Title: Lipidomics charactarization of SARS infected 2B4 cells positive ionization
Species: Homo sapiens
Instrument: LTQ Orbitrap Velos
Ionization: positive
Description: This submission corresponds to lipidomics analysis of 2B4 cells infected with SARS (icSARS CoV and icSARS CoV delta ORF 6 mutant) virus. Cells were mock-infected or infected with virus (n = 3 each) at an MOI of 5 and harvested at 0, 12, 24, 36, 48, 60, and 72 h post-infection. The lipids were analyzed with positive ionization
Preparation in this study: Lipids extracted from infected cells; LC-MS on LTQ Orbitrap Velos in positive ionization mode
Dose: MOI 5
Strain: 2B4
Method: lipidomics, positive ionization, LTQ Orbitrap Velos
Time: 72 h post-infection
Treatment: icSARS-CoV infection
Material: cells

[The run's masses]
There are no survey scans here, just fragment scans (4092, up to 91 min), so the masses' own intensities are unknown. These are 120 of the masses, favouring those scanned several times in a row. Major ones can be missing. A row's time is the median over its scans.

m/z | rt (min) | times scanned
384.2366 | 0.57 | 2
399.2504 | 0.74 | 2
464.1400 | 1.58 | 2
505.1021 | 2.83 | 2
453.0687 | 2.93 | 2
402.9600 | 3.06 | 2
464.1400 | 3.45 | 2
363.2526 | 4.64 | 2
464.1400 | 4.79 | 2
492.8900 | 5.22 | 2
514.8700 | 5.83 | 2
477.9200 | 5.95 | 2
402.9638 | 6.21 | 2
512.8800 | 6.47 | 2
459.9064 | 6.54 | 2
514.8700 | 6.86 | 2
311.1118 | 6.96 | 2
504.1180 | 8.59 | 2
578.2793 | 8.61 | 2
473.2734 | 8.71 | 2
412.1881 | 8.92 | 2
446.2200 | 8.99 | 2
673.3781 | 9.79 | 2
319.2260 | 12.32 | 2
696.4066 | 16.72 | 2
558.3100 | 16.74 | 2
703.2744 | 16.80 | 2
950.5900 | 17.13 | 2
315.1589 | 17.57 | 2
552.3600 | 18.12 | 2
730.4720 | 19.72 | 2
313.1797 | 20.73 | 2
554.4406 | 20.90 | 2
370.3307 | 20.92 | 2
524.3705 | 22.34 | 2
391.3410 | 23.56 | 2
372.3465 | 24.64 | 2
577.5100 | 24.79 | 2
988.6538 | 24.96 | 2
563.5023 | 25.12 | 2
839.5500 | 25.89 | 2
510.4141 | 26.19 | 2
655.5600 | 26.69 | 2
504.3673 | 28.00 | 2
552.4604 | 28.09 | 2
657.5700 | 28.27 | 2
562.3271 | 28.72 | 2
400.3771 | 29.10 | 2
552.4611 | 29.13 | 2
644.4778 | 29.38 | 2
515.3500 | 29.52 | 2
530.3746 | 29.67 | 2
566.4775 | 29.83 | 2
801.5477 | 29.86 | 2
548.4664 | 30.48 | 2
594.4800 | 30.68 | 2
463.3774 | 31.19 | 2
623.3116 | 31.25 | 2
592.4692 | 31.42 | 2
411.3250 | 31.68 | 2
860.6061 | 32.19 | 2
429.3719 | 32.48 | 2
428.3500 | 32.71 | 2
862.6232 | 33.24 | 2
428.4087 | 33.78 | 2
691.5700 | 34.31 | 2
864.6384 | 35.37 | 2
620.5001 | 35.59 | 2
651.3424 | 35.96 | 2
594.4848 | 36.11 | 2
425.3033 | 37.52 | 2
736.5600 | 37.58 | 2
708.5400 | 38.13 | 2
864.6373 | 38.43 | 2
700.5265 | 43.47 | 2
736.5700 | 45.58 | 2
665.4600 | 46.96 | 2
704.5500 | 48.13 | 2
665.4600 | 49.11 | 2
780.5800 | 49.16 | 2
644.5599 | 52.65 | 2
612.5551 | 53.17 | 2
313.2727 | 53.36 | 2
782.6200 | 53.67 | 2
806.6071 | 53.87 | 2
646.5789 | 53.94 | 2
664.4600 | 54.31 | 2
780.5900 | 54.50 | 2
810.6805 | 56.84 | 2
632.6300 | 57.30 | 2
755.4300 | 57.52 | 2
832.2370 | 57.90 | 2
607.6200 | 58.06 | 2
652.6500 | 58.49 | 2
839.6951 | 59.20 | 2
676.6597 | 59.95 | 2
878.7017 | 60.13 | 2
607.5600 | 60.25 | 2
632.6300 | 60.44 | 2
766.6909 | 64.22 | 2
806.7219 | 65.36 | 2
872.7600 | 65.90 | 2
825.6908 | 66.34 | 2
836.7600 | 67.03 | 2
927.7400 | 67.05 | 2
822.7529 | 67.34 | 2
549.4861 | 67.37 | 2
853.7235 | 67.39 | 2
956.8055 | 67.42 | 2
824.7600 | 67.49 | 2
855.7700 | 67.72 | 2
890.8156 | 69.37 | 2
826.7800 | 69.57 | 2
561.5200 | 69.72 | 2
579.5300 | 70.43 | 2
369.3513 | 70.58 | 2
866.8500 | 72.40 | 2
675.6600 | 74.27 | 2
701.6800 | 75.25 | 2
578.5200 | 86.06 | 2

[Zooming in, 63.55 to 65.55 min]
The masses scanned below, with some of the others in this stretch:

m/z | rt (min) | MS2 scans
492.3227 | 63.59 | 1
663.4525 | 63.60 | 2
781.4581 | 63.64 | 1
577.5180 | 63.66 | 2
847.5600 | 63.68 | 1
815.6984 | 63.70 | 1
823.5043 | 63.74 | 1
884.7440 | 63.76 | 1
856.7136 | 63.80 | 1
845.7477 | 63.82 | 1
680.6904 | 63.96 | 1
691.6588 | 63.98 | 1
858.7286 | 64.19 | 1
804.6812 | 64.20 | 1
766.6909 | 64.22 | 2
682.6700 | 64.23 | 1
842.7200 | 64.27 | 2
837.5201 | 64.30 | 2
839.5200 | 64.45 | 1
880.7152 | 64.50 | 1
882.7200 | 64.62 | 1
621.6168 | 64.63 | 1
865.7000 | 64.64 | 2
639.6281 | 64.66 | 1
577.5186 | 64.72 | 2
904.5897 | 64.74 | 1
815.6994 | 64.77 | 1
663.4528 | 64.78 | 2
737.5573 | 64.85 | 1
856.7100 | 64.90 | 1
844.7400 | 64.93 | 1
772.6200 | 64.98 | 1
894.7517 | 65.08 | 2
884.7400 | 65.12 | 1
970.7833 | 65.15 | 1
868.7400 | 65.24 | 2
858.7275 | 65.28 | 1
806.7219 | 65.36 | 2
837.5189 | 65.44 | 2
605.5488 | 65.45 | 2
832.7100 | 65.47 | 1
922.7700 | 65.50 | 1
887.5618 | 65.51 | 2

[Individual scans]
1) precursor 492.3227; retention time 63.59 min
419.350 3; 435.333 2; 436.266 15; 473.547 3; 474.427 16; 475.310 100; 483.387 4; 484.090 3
Tentative composition C28H47NO4P+. Another ion of the same compound would help confirm this. Some main peaks are unassigned, so the spectrum may be mixed.

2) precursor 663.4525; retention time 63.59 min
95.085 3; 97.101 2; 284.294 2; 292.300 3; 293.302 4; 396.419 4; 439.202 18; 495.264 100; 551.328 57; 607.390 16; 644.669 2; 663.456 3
[M+H]+ of Tris(2,4-di-tert-butylphenyl)phosphate (C42H63O4P); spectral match. CC(C)(C)c1ccc(OP(=O)(Oc2ccc(C(C)(C)C)cc2C(C)(C)C)Oc2ccc(C(C)(C)C)cc2C(C)(C)C)c(C(C)(C)C)c1.
Peaks: m/z 663.456 C42H64O4P+ precursor; m/z 607.390 C38H56O4P+ loss of C4H8; m/z 551.328 C34H48O4P+ loss of C8H16; m/z 495.264 C30H40O4P+ loss of C12H24; m/z 439.202 C26H32O4P+

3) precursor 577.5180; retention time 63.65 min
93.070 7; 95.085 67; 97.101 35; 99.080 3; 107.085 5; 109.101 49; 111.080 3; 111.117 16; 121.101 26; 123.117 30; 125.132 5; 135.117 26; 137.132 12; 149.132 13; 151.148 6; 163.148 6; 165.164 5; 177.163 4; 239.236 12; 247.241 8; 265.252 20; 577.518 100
Composition C37H69O4+; not identified further. Confidence 1.00.
Peaks: m/z 577.518 C37H69O4+ precursor; m/z 265.252 C18H33O+; m/z 247.241 C18H31+; m/z 239.236 C16H31O+; m/z 177.163 C13H21+; m/z 165.164 C12H21+; m/z 163.148 C12H19+; m/z 151.148 C11H19+; m/z 149.132 C11H17+; m/z 137.132 C10H17+; m/z 135.117 C10H15+; m/z 125.132 C9H17+; m/z 123.117 C9H15+; m/z 121.101 C9H13+; m/z 111.117 C8H15+; m/z 111.080 C7H11O+; m/z 109.101 C8H13+; m/z 107.085 C8H11+; m/z 99.080 C6H11O+; m/z 97.101 C7H13+; m/z 95.085 C7H11+; m/z 93.070 C7H9+

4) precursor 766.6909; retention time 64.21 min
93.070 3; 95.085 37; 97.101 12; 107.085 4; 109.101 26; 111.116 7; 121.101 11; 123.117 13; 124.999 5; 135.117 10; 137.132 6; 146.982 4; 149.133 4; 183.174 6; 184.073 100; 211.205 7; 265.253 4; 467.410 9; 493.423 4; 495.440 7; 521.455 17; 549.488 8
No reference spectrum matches. Formula: undetermined. Small ions: 137.132 C10H17+, 135.117 C10H15+, 123.117 C9H15+, 121.101 C9H13+, 111.116 C8H15+, 109.101 C8H13+, 97.101 C7H13+, 95.085 C7H11+.

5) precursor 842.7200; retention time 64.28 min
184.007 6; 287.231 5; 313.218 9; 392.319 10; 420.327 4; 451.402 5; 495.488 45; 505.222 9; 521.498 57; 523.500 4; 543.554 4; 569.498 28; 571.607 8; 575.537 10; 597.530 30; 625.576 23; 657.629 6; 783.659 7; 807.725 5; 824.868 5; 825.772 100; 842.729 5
Tentative composition C53H96NO6+.

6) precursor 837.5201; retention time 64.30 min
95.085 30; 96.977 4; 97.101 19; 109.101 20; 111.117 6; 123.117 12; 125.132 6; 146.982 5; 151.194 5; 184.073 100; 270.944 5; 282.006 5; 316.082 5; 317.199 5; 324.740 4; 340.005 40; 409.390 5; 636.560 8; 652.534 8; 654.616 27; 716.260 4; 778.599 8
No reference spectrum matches. Formula: undetermined. Small ions: 125.132 C9H17+, 123.117 C9H15+, 111.117 C8H15+, 109.101 C8H13+, 97.101 C7H13+, 95.085 C7H11+.

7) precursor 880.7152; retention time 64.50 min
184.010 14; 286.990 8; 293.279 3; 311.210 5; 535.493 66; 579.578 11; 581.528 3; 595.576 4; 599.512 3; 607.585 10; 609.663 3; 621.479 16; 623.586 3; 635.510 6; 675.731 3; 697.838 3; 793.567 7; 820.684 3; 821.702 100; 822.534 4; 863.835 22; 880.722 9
Tentative composition C52H99NO7P+. A better scan would help confirm this.

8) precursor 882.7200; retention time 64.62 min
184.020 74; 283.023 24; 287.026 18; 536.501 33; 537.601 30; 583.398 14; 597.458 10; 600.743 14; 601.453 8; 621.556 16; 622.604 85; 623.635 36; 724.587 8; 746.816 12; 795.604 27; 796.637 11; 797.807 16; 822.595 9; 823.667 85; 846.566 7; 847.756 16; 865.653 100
Tentative composition C52H99NO7P+. What was isolated is the M+2 isotope of that ion.

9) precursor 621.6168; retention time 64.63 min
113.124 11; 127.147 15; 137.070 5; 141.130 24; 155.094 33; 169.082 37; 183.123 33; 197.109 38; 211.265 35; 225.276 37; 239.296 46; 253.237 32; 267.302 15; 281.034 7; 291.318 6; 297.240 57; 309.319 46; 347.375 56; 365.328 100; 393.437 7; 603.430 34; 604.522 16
Tentative composition C41H81O3+. A better scan would help confirm this. Some main peaks are unassigned, so the spectrum may be mixed.

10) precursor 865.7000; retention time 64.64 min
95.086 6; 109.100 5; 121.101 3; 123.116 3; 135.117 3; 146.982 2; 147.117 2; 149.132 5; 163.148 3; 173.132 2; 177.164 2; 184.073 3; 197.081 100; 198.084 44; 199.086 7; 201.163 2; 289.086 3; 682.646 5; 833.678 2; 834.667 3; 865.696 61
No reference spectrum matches. Formula: undetermined. Small ions: 109.100 C8H13+, 95.086 C7H11+.

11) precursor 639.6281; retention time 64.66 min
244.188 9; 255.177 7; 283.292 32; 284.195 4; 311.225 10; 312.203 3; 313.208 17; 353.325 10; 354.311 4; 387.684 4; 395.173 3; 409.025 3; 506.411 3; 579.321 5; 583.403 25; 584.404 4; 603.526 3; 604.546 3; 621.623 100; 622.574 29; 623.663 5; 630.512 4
Tentative composition C41H83O4+. A better scan would help confirm this.

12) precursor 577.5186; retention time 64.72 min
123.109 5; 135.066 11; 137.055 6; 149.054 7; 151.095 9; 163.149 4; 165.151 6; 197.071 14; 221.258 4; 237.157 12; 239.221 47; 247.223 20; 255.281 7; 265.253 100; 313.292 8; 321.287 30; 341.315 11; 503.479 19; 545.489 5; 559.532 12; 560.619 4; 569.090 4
Tentative composition C37H69O4+.

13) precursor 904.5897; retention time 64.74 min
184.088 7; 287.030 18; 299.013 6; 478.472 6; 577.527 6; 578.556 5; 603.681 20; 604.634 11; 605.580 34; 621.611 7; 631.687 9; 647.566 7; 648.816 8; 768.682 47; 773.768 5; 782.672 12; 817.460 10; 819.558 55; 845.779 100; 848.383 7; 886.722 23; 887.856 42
Tentative composition C47H87NO13P+.

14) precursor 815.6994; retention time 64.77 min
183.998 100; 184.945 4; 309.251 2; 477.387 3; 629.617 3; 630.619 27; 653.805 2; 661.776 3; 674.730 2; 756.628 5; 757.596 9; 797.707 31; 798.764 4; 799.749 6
Tentative composition C47H96N2O6P+. Some main peaks are unassigned, so the spectrum may be mixed.

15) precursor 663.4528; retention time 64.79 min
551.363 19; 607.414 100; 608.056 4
Composition C42H64O4P+; not identified further. A better scan would help confirm this. Some main peaks are unassigned, so the spectrum may be mixed.

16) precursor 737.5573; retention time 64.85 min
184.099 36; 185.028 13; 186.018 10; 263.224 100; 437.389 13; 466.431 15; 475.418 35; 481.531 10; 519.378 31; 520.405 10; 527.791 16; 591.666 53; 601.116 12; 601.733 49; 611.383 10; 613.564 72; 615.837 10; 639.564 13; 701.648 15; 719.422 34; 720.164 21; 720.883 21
Tentative composition C42H78N2O6P+. A better scan would help confirm this.

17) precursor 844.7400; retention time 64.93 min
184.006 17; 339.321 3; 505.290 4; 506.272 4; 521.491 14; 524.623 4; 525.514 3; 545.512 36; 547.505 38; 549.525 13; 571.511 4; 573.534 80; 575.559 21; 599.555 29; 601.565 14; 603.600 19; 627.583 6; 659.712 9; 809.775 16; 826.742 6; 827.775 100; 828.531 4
Tentative composition C53H98NO6+. A better scan would help confirm this.

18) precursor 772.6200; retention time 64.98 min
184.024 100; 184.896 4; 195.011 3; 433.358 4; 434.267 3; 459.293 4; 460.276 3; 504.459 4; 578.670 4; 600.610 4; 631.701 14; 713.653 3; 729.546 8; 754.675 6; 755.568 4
Tentative composition C44H87NO7P+.

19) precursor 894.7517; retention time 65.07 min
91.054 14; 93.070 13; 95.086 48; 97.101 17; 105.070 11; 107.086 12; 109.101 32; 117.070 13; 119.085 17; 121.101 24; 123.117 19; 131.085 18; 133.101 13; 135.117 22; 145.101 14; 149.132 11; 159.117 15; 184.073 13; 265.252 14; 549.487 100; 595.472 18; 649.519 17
[M+NH4]+ of TG 54:7, C57H96O6 (rule-based lipid annotation).
Peaks: m/z 649.519 C43H69O4+; m/z 595.472 C39H63O4+; m/z 549.487 C35H65O4+; m/z 265.252 C18H33O+; m/z 159.117 C12H15+; m/z 149.132 C11H17+; m/z 145.101 C11H13+; m/z 135.117 C10H15+; m/z 133.101 C10H13+; m/z 131.085 C10H11+; m/z 123.117 C9H15+; m/z 121.101 C9H13+; m/z 119.085 C9H11+; m/z 117.070 C9H9+; m/z 109.101 C8H13+; m/z 107.086 C8H11+; m/z 105.070 C8H9+; m/z 97.101 C7H13+; m/z 95.086 C7H11+; m/z 93.070 C7H9+; m/z 91.054 C7H7+

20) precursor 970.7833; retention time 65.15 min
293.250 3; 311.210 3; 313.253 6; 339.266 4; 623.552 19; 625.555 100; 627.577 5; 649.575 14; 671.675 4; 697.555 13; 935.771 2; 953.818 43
Tentative composition C63H104NO6+.
Peaks: m/z 697.555 C48H73O3+; m/z 649.575 C41H77O5+; m/z 625.555 C42H73O3+; m/z 313.253 C22H33O+

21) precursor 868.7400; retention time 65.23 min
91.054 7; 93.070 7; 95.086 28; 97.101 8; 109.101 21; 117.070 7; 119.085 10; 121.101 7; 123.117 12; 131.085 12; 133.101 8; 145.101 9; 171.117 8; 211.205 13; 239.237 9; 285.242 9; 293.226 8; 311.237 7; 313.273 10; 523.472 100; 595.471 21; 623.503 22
[M+NH4]+ of TG 52:6, C55H94O6 (rule-based lipid annotation).
Peaks: m/z 623.503 C41H67O4+; m/z 595.471 C39H63O4+; m/z 523.472 C33H63O4+; m/z 313.273 C19H37O3+; m/z 311.237 C22H31O+; m/z 293.226 C22H29+; m/z 285.242 C17H33O3+; m/z 239.237 C16H31O+; m/z 211.205 C14H27O+; m/z 171.117 C13H15+; m/z 145.101 C11H13+; m/z 133.101 C10H13+; m/z 131.085 C10H11+; m/z 123.117 C9H15+; m/z 121.101 C9H13+; m/z 119.085 C9H11+; m/z 117.070 C9H9+; m/z 109.101 C8H13+; m/z 97.101 C7H13+; m/z 95.086 C7H11+; m/z 93.070 C7H9+; m/z 91.054 C7H7+

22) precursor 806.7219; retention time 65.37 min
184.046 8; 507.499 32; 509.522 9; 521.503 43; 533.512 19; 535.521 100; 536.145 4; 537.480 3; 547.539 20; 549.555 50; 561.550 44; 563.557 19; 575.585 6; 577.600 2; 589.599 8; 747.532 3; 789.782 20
Tentative composition C50H96NO6+.

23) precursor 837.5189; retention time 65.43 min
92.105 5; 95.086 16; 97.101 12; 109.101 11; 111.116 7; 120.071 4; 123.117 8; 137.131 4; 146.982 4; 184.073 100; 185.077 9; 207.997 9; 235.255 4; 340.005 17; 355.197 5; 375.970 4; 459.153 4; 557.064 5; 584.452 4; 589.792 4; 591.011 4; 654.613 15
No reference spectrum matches. Formula: undetermined. Small ions: 123.117 C9H15+, 111.116 C8H15+, 109.101 C8H13+, 97.101 C7H13+, 95.086 C7H11+.

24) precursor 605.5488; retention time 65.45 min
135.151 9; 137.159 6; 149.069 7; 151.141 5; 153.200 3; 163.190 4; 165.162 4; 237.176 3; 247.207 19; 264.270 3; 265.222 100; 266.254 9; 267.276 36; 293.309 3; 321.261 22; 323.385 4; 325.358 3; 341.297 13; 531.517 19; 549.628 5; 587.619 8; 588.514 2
Composition C39H73O4+; not identified further. A better scan would help confirm this.

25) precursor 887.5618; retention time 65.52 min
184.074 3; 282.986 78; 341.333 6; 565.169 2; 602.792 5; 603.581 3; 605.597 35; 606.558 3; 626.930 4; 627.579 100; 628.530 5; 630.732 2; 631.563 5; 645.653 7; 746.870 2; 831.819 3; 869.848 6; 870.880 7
Composition C45H85NaO13P+; not identified further. A better scan would help confirm this.

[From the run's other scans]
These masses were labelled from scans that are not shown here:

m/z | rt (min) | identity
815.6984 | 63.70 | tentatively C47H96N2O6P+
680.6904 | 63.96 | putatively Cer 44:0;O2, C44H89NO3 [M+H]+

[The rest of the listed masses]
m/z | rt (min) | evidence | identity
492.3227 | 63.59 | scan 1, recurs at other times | tentatively C28H47NO4P+ (the spectrum may be mixed) (perhaps background, or a peak's tail)
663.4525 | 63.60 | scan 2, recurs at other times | putatively Tris(2,4-di-tert-butylphenyl)phosphate, C42H63O4P [M+H]+, usually a lab contaminant (perhaps background, or a peak's tail)
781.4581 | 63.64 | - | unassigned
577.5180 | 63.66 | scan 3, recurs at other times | C37H69O4+ (perhaps background, or a peak's tail)
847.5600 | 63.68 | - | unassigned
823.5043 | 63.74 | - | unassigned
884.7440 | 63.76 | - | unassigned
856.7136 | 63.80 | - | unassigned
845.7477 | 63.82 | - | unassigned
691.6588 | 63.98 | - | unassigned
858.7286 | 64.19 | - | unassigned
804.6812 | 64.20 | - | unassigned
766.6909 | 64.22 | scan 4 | unassigned
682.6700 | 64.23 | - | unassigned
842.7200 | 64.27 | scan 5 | tentatively C53H96NO6+
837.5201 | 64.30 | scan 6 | unassigned
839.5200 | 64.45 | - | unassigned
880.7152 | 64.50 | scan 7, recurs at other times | tentatively C52H99NO7P+ (perhaps background, or a peak's tail)
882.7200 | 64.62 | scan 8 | perhaps an isotope peak of C52H99NO7P+
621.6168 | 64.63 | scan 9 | tentatively C41H81O3+ (the spectrum may be mixed)
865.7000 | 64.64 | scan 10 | unassigned
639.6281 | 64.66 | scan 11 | tentatively C41H83O4+
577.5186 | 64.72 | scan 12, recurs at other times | tentatively C37H69O4+ (perhaps background, or a peak's tail)
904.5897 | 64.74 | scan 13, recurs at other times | tentatively C47H87NO13P+ (perhaps background, or a peak's tail)
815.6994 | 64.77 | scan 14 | tentatively C47H96N2O6P+ (the spectrum may be mixed)
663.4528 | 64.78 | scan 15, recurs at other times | probably C42H64O4P+ (the spectrum may be mixed) (perhaps background, or a peak's tail)
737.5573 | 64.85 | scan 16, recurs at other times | tentatively C42H78N2O6P+ (perhaps background, or a peak's tail)
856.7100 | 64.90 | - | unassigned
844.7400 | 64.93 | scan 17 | tentatively C53H98NO6+
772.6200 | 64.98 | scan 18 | tentatively C44H87NO7P+
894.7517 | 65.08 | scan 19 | TG 54:7, C57H96O6 [M+NH4]+
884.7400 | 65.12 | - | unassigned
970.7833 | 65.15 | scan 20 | tentatively C63H104NO6+
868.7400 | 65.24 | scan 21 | TG 52:6, C55H94O6 [M+NH4]+
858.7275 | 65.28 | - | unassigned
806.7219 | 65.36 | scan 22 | tentatively C50H96NO6+
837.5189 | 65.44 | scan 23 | unassigned
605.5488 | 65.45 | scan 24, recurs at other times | probably C39H73O4+ (perhaps background, or a peak's tail)
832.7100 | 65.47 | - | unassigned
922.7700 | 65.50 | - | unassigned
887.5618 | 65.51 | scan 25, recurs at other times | probably C45H85NaO13P+ (perhaps background, or a peak's tail)